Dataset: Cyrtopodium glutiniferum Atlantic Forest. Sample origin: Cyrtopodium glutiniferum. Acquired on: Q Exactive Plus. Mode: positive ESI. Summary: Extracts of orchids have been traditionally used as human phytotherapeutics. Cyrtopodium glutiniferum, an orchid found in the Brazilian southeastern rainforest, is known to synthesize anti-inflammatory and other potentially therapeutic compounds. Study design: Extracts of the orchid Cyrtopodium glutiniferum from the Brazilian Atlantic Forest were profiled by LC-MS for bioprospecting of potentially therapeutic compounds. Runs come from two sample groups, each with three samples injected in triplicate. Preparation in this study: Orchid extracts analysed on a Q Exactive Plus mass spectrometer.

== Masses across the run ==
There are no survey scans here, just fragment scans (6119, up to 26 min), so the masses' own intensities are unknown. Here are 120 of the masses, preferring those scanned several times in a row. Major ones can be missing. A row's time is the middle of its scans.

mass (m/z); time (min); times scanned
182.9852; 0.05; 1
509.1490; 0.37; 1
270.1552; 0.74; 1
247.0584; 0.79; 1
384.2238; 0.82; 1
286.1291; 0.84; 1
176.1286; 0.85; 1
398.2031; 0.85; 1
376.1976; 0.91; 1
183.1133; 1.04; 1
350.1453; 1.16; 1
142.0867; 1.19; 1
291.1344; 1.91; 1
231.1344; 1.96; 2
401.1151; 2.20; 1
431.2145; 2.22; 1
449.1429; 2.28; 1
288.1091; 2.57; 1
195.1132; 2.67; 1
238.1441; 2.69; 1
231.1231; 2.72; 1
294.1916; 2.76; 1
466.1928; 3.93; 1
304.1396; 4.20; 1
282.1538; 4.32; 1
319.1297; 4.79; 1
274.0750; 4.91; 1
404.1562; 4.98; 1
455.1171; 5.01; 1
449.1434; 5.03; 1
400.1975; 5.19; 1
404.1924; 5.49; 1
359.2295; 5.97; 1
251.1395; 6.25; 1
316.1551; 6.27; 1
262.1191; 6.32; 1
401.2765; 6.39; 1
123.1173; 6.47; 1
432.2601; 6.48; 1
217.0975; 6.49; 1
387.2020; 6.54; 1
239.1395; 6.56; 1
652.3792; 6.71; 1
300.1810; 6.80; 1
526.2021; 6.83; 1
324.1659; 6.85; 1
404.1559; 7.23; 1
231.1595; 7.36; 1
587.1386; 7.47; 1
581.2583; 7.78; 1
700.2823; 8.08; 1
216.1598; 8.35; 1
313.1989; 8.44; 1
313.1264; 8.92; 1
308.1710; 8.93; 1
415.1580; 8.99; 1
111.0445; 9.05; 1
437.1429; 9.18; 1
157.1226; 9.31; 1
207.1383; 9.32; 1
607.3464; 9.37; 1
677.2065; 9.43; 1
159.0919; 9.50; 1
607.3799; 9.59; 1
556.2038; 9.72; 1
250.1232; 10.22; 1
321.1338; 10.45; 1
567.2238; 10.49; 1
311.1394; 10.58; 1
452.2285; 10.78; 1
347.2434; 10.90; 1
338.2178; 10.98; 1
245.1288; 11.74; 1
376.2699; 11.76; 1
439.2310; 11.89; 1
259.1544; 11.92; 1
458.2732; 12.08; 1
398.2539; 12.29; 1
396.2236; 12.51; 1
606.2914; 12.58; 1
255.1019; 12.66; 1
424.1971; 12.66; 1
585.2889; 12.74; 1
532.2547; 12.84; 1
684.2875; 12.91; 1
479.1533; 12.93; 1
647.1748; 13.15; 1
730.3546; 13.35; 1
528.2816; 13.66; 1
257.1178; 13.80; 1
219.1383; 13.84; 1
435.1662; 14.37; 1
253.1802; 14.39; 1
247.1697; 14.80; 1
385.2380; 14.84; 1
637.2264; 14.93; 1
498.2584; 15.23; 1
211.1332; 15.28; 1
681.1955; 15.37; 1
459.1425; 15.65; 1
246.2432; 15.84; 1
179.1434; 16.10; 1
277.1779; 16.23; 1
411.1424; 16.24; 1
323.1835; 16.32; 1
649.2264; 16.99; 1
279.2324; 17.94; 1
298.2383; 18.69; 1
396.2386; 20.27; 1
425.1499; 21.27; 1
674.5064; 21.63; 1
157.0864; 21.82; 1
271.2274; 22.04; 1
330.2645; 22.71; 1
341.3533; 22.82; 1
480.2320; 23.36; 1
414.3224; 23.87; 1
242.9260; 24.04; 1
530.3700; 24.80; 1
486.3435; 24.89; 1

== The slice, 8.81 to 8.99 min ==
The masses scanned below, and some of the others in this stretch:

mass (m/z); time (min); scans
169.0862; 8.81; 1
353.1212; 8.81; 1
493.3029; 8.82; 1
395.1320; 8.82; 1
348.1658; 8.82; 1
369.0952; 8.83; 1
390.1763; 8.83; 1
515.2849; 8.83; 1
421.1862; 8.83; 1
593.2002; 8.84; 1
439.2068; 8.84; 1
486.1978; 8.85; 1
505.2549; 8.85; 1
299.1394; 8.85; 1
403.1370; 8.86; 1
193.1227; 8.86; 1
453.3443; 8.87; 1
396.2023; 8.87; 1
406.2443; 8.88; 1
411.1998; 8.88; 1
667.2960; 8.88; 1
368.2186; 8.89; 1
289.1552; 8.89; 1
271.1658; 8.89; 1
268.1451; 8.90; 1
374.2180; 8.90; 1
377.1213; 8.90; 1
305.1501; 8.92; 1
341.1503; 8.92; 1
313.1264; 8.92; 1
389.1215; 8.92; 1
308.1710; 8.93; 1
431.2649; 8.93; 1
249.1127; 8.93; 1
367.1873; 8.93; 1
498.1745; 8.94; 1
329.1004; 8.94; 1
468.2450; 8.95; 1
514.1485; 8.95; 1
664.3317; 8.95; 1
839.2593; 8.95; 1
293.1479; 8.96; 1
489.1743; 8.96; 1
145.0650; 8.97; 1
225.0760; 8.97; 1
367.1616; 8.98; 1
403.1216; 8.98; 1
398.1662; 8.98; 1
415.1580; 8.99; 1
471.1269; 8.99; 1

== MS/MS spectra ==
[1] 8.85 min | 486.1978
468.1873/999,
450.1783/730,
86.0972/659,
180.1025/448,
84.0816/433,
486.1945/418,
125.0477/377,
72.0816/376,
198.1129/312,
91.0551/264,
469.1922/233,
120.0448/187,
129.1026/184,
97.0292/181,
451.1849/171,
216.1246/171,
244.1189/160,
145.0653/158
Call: C22H32NO11+; most likely C22H31NO11 as [M+H]+. No structure assigned. (p = 0.93).
Assigned peaks: 72.0816 = C4H10N+ | 84.0816 = C5H10N+ | 86.0972 = C5H12N+ | 91.0551 = C7H7+ | 97.0292 = C5H5O2+ | 120.0448 = C7H6NO+ | 125.0477 = C6H7NO2+• | 145.0653 = C10H9O+ | 180.1025 = C10H14NO2+ | 198.1129 = C10H16NO3+ | 216.1246 = C10H18NO4+ | 244.1189 = C11H18NO5+ | 450.1783 = C22H28NO9+ (loss of 2 H2O) | 451.1849 = C22H29NO9+• | 486.1945 = precursor

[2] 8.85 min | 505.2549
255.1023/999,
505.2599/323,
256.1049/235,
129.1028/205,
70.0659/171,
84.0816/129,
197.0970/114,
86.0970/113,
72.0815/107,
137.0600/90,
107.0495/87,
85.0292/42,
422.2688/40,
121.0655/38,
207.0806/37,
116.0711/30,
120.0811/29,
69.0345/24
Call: Low-mass fragments fit 129.1028 C6H13N2O+, 107.0495 C7H7O+, 86.0970 C5H12N+, 84.0816 C5H10N+, 72.0815 C4H10N+, 70.0659 C4H8N+. Commonly read as 70.0659 (proline immonium), though other structures fit. Tentative formulas, best first: C26H37N2O8+, score 0.49. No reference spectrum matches.

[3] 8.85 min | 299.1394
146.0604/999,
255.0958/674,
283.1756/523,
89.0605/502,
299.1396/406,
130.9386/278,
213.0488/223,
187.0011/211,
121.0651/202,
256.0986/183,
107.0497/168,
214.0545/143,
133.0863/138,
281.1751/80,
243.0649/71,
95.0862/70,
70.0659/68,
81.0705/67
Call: Tentative composition C17H19N2O3+.

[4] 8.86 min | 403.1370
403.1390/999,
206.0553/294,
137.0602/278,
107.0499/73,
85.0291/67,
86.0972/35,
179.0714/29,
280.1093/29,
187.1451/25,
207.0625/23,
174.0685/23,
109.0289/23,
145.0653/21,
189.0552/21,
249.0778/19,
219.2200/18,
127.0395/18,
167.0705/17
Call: Low-mass fragments fit 127.0395 C6H7O3+, 109.0289 C6H5O2+, 107.0499 C7H7O+, 86.0972 C5H12N+, 85.0291 C4H5O2+. Formula: undetermined. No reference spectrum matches.

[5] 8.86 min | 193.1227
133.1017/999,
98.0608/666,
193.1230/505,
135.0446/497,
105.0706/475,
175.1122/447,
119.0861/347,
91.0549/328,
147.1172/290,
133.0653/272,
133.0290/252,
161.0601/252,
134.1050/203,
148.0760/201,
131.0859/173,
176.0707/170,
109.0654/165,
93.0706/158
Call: The ion is C12H17O2+. (p = 0.99).
Assigned peaks: 91.0549 = C7H7+ | 93.0706 = C7H9+ | 105.0706 = C8H9+ (loss of C4H8O2) | 109.0654 = C7H9O+ (loss of C5H8O) | 119.0861 = C9H11+ (loss of C3H6O2) | 131.0859 = C10H11+ (loss of C2H6O2) | 133.0653 = C9H9O+ (loss of C3H8O) | 133.1017 = C10H13+ (loss of C2H4O2) | 135.0446 = C8H7O2+ (loss of C4H10) | 147.1172 = C11H15+ (loss of CH2O2) | 175.1122 = C12H15O+ (loss of H2O) | 193.1230 = precursor

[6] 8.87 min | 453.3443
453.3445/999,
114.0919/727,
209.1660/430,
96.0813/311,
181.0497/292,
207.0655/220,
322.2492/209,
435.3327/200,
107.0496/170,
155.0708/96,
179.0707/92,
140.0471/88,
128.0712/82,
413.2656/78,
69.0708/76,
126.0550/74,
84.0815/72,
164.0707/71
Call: Tentative composition C24H45N4O4+. (p = 0.60).
Assigned peaks: 69.0708 = C5H9+ | 84.0815 = C5H10N+ | 96.0813 = C6H10N+ | 107.0496 = C7H7O+ | 114.0919 = C6H12NO+ | 126.0550 = C6H8NO2+ | 128.0712 = C6H10NO2+ | 140.0471 = C5H6N3O2+ | 155.0708 = C8H11O3+ | 164.0707 = C9H10NO2+ | 179.0707 = C10H11O3+ | 181.0497 = C9H9O4+ | 207.0655 = C11H11O4+ | 209.1660 = C12H21N2O+ | 453.3445 = precursor

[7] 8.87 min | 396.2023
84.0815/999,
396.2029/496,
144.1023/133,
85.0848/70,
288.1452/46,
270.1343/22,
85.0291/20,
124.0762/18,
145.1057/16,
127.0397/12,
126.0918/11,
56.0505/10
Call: Tentative composition C20H30NO7+. (p = 0.72).
Assigned peaks: 84.0815 = C5H10N+ | 144.1023 = C7H14NO2+ | 288.1452 = C13H22NO6+ | 396.2029 = precursor

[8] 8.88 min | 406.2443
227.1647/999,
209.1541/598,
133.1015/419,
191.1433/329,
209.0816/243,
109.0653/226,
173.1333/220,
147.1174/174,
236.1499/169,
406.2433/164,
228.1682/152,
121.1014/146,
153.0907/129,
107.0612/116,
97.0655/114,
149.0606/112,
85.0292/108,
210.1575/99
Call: C19H36NO8+; most likely C19H32O8 as [M+NH4]+. No structure assigned. (p = 0.94).
Assigned peaks: 85.0292 = C4H5O2+ | 97.0655 = C6H9O+ | 109.0653 = C7H9O+ | 121.1014 = C9H13+ | 133.1015 = C10H13+ | 147.1174 = C11H15+ | 149.0606 = C9H9O2+ | 173.1333 = C13H17+ | 191.1433 = C13H19O+ | 209.0816 = C11H13O4+ | 209.1541 = C13H21O2+ | 227.1647 = C13H23O3+ | 236.1499 = C10H22NO5+ | 406.2433 = precursor

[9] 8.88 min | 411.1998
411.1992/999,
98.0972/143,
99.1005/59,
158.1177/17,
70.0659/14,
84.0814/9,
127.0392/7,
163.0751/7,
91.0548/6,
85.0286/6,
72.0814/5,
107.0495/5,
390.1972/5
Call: Comes out with scan 8, and the two masses fit one molecule, C19H32O8, as [M+NH4]+ there and [M+Na]+ here. The ion is then C19H32NaO8+.

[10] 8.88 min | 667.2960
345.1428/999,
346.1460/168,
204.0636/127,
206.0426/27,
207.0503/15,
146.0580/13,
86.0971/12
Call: Tentative composition C32H44N4NaO10+. (p = 0.86).
Assigned peaks: 345.1428 = C13H21N4O7+

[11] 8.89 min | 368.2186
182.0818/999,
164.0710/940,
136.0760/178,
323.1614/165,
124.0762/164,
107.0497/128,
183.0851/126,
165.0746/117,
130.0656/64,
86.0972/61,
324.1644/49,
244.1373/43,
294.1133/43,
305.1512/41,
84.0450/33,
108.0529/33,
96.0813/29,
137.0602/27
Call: Precursor loses C2H7N to 323.1614. Tentative formulas, best first: C18H30N3O5+, score 0.57. If right, neutral C18H29N3O5, [M+H]+. Under C18H30N3O5+: assigned ions: 323.1614 C16H23N2O5+, 305.1512 C16H21N2O4+, 182.0818 C9H12NO3+, 164.0710 C9H10NO2+, 136.0760 C8H10NO+, 130.0656 C9H8N+, 124.0762 C7H10NO+, 107.0497 C7H7O+, 86.0972 C5H12N+. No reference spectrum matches.

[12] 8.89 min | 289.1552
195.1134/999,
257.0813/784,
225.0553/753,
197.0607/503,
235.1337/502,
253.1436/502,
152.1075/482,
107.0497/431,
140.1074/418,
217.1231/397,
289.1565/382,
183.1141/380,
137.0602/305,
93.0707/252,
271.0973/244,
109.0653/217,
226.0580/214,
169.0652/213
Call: Low-mass fragments fit 152.1075 C9H14NO+, 140.1074 C8H14NO+, 109.0653 C7H9O+, 107.0497 C7H7O+, 93.0707 C7H9+. Formula: undetermined. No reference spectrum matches.

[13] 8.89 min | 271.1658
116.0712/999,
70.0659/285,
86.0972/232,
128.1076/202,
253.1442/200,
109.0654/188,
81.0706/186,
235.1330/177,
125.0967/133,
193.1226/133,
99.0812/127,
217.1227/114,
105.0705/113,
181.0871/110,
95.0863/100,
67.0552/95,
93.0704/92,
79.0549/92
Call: Tentative composition C13H23N2O4+. This spectrum alone may not be enough to confirm it. (p = 0.66).
Assigned peaks: 67.0552 = C5H7+ | 70.0659 = C4H8N+ | 79.0549 = C6H7+ | 81.0706 = C6H9+ | 86.0972 = C5H12N+ | 93.0704 = C7H9+ | 95.0863 = C7H11+ | 99.0812 = C6H11O+ | 105.0705 = C8H9+ | 109.0654 = C7H9O+ | 116.0712 = C5H10NO2+ | 125.0967 = C8H13O+ | 128.1076 = C7H14NO+ | 181.0871 = C10H13O3+ (loss of C3H10N2O) | 193.1226 = C12H17O2+ (loss of CH6N2O2)

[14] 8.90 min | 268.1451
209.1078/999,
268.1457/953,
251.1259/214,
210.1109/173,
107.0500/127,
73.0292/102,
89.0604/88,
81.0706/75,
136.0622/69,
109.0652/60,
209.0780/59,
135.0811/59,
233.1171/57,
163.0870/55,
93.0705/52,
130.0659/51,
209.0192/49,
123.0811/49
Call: Tentative formulas, best first: C16H18N3O+, score 0.58. If right, neutral C16H17N3O, [M+H]+. Under C16H18N3O+: fragments: 209.1078 C14H13N2+, 163.0870 C9H11N2O+, 135.0811 C9H11O+, 130.0659 C9H8N+, 123.0811 C8H11O+, 109.0652 C7H9O+, 107.0500 C7H7O+, 93.0705 C7H9+, 81.0706 C6H9+. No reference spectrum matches.

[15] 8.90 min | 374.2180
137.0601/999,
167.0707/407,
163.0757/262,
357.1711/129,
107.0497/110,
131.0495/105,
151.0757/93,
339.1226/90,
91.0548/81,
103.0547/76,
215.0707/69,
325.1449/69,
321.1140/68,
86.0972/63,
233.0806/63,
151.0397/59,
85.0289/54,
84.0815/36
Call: The ion is C18H32NO7+. This ion alone may not settle the call. (p = 0.93).
Assigned peaks: 85.0289 = C4H5O2+ | 86.0972 = C5H12N+ | 91.0548 = C7H7+ | 103.0547 = C8H7+ | 107.0497 = C7H7O+ | 131.0495 = C9H7O+ | 137.0601 = C8H9O2+ | 151.0397 = C8H7O3+ | 151.0757 = C9H11O2+ | 163.0757 = C10H11O2+ | 167.0707 = C9H11O3+

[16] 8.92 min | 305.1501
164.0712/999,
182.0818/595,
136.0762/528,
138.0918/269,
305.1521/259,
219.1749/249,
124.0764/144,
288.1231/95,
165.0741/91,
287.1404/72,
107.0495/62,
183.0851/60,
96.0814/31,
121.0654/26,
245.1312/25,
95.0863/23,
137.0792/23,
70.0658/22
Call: The ion is C16H21N2O4+. (p = 0.99).
Assigned peaks: 107.0495 = C7H7O+ | 124.0764 = C7H10NO+ | 136.0762 = C8H10NO+ | 138.0918 = C8H12NO+ | 164.0712 = C9H10NO2+ | 182.0818 = C9H12NO3+ | 287.1404 = C16H19N2O3+ (loss of H2O) | 305.1521 = precursor

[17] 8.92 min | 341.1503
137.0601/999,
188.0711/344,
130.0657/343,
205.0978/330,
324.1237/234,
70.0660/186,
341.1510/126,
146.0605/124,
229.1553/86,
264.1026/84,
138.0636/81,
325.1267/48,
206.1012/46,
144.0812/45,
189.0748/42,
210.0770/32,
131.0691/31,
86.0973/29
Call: Level 3: C19H20N2O4 | [M+H]+ | c12ccccc1[nH]cc2CC(NCc1ccc(O)c(OC)c1)C(=O)O or isomer.
Assigned peaks: 130.0657 = C9H8N+ | 137.0601 = C8H9O2+ | 144.0812 = C10H10N+ | 146.0605 = C9H8NO+ | 188.0711 = C11H10NO2+ | 205.0978 = C11H13N2O2+ | 264.1026 = C17H14NO2+ (loss of C2H7NO2) | 341.1510 = precursor

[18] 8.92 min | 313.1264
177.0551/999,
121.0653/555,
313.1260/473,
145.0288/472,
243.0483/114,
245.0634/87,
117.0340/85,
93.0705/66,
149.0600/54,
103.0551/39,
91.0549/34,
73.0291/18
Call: C13H22NaO7+; most likely C13H22O7 as [M+Na]+. No structure assigned. This ion alone may not settle the call. (p = 0.91).
Assigned peaks: 93.0705 = C7H9+ | 117.0340 = C8H5O+ | 121.0653 = C8H9O+ | 145.0288 = C9H5O2+ | 149.0600 = C9H9O2+ | 177.0551 = C10H9O3+ | 243.0483 = C8H12NaO7+ (loss of C5H10) | 313.1260 = precursor

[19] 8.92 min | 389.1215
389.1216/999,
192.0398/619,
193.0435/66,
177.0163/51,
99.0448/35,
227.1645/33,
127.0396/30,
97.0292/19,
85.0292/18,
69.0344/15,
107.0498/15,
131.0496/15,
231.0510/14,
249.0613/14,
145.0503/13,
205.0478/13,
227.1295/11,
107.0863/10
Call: C18H22NaO8+; most likely C18H22O8 as [M+Na]+. No structure assigned. (p = 0.95).
Structure candidates for C18H22O8 [M+Na]+, most likely first: 0.12 COc1cc(C(O)C(CO)Oc2c(OC)cc(O)cc2OC)ccc1O | 0.03 COc1cc(C(O)COc2c(OC)cc(O)cc2OC)cc(OC)c1O (in silico) | 0.85 none of these
Assigned peaks: 99.0448 = C5H7O2+ | 127.0396 = C6H7O3+ | 177.0163 = C7H6NaO4+ | 192.0398 = C8H9NaO4+• | 389.1216 = precursor

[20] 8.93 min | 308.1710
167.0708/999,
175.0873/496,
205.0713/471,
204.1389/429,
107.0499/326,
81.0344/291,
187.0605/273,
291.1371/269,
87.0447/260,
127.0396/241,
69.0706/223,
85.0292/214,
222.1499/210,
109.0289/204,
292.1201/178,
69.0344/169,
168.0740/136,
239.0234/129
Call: Comes out with scan 18, and together they fit one molecule, C13H22O7, as [M+Na]+ there and [M+NH4]+ here. So this ion is probably C13H26NO7+.
Assigned peaks: 69.0344 = C4H5O+ | 69.0706 = C5H9+ | 81.0344 = C5H5O+ | 85.0292 = C4H5O2+ | 87.0447 = C4H7O2+ | 107.0499 = C7H7O+ | 109.0289 = C6H5O2+ | 127.0396 = C6H7O3+ | 167.0708 = C9H11O3+ | 205.0713 = C8H13O6+

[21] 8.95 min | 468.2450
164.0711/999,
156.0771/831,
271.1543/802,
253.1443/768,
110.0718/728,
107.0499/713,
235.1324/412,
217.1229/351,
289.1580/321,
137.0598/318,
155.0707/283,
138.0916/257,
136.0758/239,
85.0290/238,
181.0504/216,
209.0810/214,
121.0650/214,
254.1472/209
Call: The ion is C20H38NO11+. (p = 0.95).
Assigned peaks: 85.0290 = C4H5O2+ | 107.0499 = C7H7O+ | 121.0650 = C8H9O+ | 137.0598 = C8H9O2+ | 155.0707 = C8H11O3+ | 164.0711 = C9H10NO2+ | 181.0504 = C9H9O4+ | 209.0810 = C11H13O4+ | 217.1229 = C14H17O2+ | 253.1443 = C14H21O4+

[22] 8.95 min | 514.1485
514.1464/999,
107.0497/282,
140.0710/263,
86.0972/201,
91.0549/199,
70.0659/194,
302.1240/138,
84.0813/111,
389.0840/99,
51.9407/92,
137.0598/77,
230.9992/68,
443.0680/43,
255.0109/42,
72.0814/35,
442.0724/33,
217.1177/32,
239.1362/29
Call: Low-mass fragments fit 140.0710 C7H10NO2+, 107.0497 C7H7O+, 91.0549 C7H7+, 86.0972 C5H12N+, 84.0813 C5H10N+, 72.0814 C4H10N+, 70.0659 C4H8N+. Commonly read as 91.0549 (benzyl or tropylium), 86.0972 (leucine or isoleucine immonium), 84.0813 (lysine or pipecolate immonium), though other structures fit. Formula: undetermined. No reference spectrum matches.

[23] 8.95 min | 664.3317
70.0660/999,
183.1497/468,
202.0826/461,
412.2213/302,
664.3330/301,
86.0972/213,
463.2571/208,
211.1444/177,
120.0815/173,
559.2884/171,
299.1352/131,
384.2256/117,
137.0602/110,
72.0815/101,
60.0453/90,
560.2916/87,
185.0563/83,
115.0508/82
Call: Low-mass fragments fit 120.0815 C8H10N+, 115.0508 C4H7N2O2+, 86.0972 C5H12N+, 72.0815 C4H10N+, 70.0660 C4H8N+. Commonly read as 120.0815 (phenylalanine immonium), 70.0660 (proline immonium), though other structures fit. Tentative formulas, best first: C30H46N7O10+, score 0.14. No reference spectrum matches.

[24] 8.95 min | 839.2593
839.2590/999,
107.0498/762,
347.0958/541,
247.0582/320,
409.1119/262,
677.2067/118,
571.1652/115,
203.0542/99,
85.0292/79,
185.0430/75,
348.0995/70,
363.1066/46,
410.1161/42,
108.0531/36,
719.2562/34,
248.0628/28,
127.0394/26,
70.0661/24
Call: C36H48NaO21+; most likely C36H48O21 as [M+Na]+. No structure assigned. (p = 0.98). Likely class: Organooxygen compounds.
Assigned peaks: 85.0292 = C4H5O2+ | 107.0498 = C7H7O+ | 185.0430 = C6H10NaO5+ | 203.0542 = C6H12NaO6+ | 247.0582 = C11H12NaO5+ | 347.0958 = C12H20NaO10+ | 363.1066 = C16H20NaO8+ | 409.1119 = C17H22NaO10+ | 571.1652 = C23H32NaO15+ | 719.2562 = C33H44NaO16+ | 839.2590 = precursor

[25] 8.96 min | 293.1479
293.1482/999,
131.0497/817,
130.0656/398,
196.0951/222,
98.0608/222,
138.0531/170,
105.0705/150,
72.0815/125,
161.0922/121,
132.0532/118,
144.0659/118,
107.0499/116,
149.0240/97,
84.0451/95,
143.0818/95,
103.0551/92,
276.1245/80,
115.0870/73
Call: Low-mass fragments fit 144.0659 C6H10NO3+, 143.0818 C6H11N2O2+, 115.0870 C5H11N2O+, 107.0499 C7H7O+, 105.0705 C8H9+, 98.0608 C5H8NO+, 84.0451 C4H6NO+, 72.0815 C4H10N+. Tentative formulas, best first: C13H22N2NaO4+, score 0.25. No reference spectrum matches.

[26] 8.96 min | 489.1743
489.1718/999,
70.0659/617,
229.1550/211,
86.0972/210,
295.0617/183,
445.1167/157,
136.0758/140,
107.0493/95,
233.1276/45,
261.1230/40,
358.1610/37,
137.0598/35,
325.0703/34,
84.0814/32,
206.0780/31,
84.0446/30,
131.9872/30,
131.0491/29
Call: Low-mass fragments fit 107.0493 C7H7O+, 86.0972 C5H12N+, 84.0814 C5H10N+, 70.0659 C4H8N+. Commonly read as 86.0972 (leucine or isoleucine immonium), 70.0659 (proline immonium), though other structures fit. Formula: undetermined. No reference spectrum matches.

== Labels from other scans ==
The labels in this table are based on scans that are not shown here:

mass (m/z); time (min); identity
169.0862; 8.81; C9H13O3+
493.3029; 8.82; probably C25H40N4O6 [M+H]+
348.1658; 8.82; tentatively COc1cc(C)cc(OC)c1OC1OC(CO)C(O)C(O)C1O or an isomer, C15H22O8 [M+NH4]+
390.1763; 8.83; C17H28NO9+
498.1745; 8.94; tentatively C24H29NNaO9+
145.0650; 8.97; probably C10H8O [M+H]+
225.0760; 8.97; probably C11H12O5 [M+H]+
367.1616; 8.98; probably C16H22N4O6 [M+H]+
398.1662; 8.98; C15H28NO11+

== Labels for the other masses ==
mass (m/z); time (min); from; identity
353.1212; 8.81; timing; probably [M+Na]+ of the molecule that gives 348.1658 (tentatively COc1cc(C)cc(OC)c1OC1OC(CO)C(O)C(O)C1O or an isomer)
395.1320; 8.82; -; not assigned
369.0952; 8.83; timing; probably [M+K]+ of the molecule that gives 348.1658 (tentatively COc1cc(C)cc(OC)c1OC1OC(CO)C(O)C(O)C1O or an isomer)
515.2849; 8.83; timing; probably [M+Na]+ of the molecule that gives 493.3029 (C25H40N4O6)
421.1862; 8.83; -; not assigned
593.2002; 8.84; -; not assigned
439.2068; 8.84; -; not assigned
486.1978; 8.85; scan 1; probably C22H31NO11 [M+H]+
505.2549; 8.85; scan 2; not assigned
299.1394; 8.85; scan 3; tentatively C17H19N2O3+
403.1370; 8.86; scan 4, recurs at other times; not assigned (perhaps background, or a peak's tail)
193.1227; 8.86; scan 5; C12H17O2+
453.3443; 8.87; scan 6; tentatively C24H45N4O4+
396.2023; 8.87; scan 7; tentatively C20H30NO7+
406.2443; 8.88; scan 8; probably C19H32O8 [M+NH4]+
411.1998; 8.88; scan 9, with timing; probably [M+Na]+ of the molecule that gives 406.2443 (C19H32O8)
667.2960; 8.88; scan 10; tentatively C32H44N4NaO10+
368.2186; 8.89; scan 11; not assigned
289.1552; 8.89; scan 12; not assigned
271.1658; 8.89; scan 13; tentatively C13H23N2O4+
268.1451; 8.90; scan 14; not assigned
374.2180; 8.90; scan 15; probably C18H32NO7+
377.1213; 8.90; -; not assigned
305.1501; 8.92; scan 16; C16H21N2O4+
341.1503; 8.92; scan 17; tentatively COc1cc(CNC(Cc2c[nH]c3ccccc23)C(=O)O)ccc1O or an isomer, C19H20N2O4 [M+H]+
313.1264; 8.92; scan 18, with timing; probably [M+Na]+ of the molecule that gives 308.1710 (C13H22O7)
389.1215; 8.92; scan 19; probably C18H22O8 [M+Na]+
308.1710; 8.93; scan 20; probably C13H22O7 [M+NH4]+
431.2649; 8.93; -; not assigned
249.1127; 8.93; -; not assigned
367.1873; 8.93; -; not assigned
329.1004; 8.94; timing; probably [M+K]+ of the molecule that gives 308.1710 (C13H22O7)
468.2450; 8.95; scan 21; C20H38NO11+
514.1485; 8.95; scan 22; not assigned
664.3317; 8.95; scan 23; not assigned
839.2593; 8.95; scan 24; probably C36H48O21 [M+Na]+
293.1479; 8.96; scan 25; not assigned
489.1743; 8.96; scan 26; not assigned
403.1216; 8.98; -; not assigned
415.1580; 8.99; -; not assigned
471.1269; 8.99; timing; probably [2M+Na]+ of the molecule that gives 225.0760 (C11H12O5)

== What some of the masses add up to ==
- At 8.82 min, 2 masses probably come from one molecule, C25H40N4O6: 493.3029 [M+H]+ and 515.2849 [M+Na]+.
- At 8.82 min, 3 masses probably come from one molecule, tentatively COc1cc(C)cc(OC)c1OC1OC(CO)C(O)C(O)C1O or an isomer (C15H22O8): 348.1658 [M+NH4]+, 353.1212 [M+Na]+ and 369.0952 [M+K]+.
- At 8.88 min, 2 masses probably come from one molecule, C19H32O8: 406.2443 [M+NH4]+ and 411.1998 [M+Na]+.
- At 8.93 min, 3 masses probably come from one molecule, C13H22O7: 308.1710 [M+NH4]+, 313.1264 [M+Na]+ and 329.1004 [M+K]+.
- At 8.97 min, 2 masses probably come from one molecule, C11H12O5: 225.0760 [M+H]+ and 471.1269 [2M+Na]+.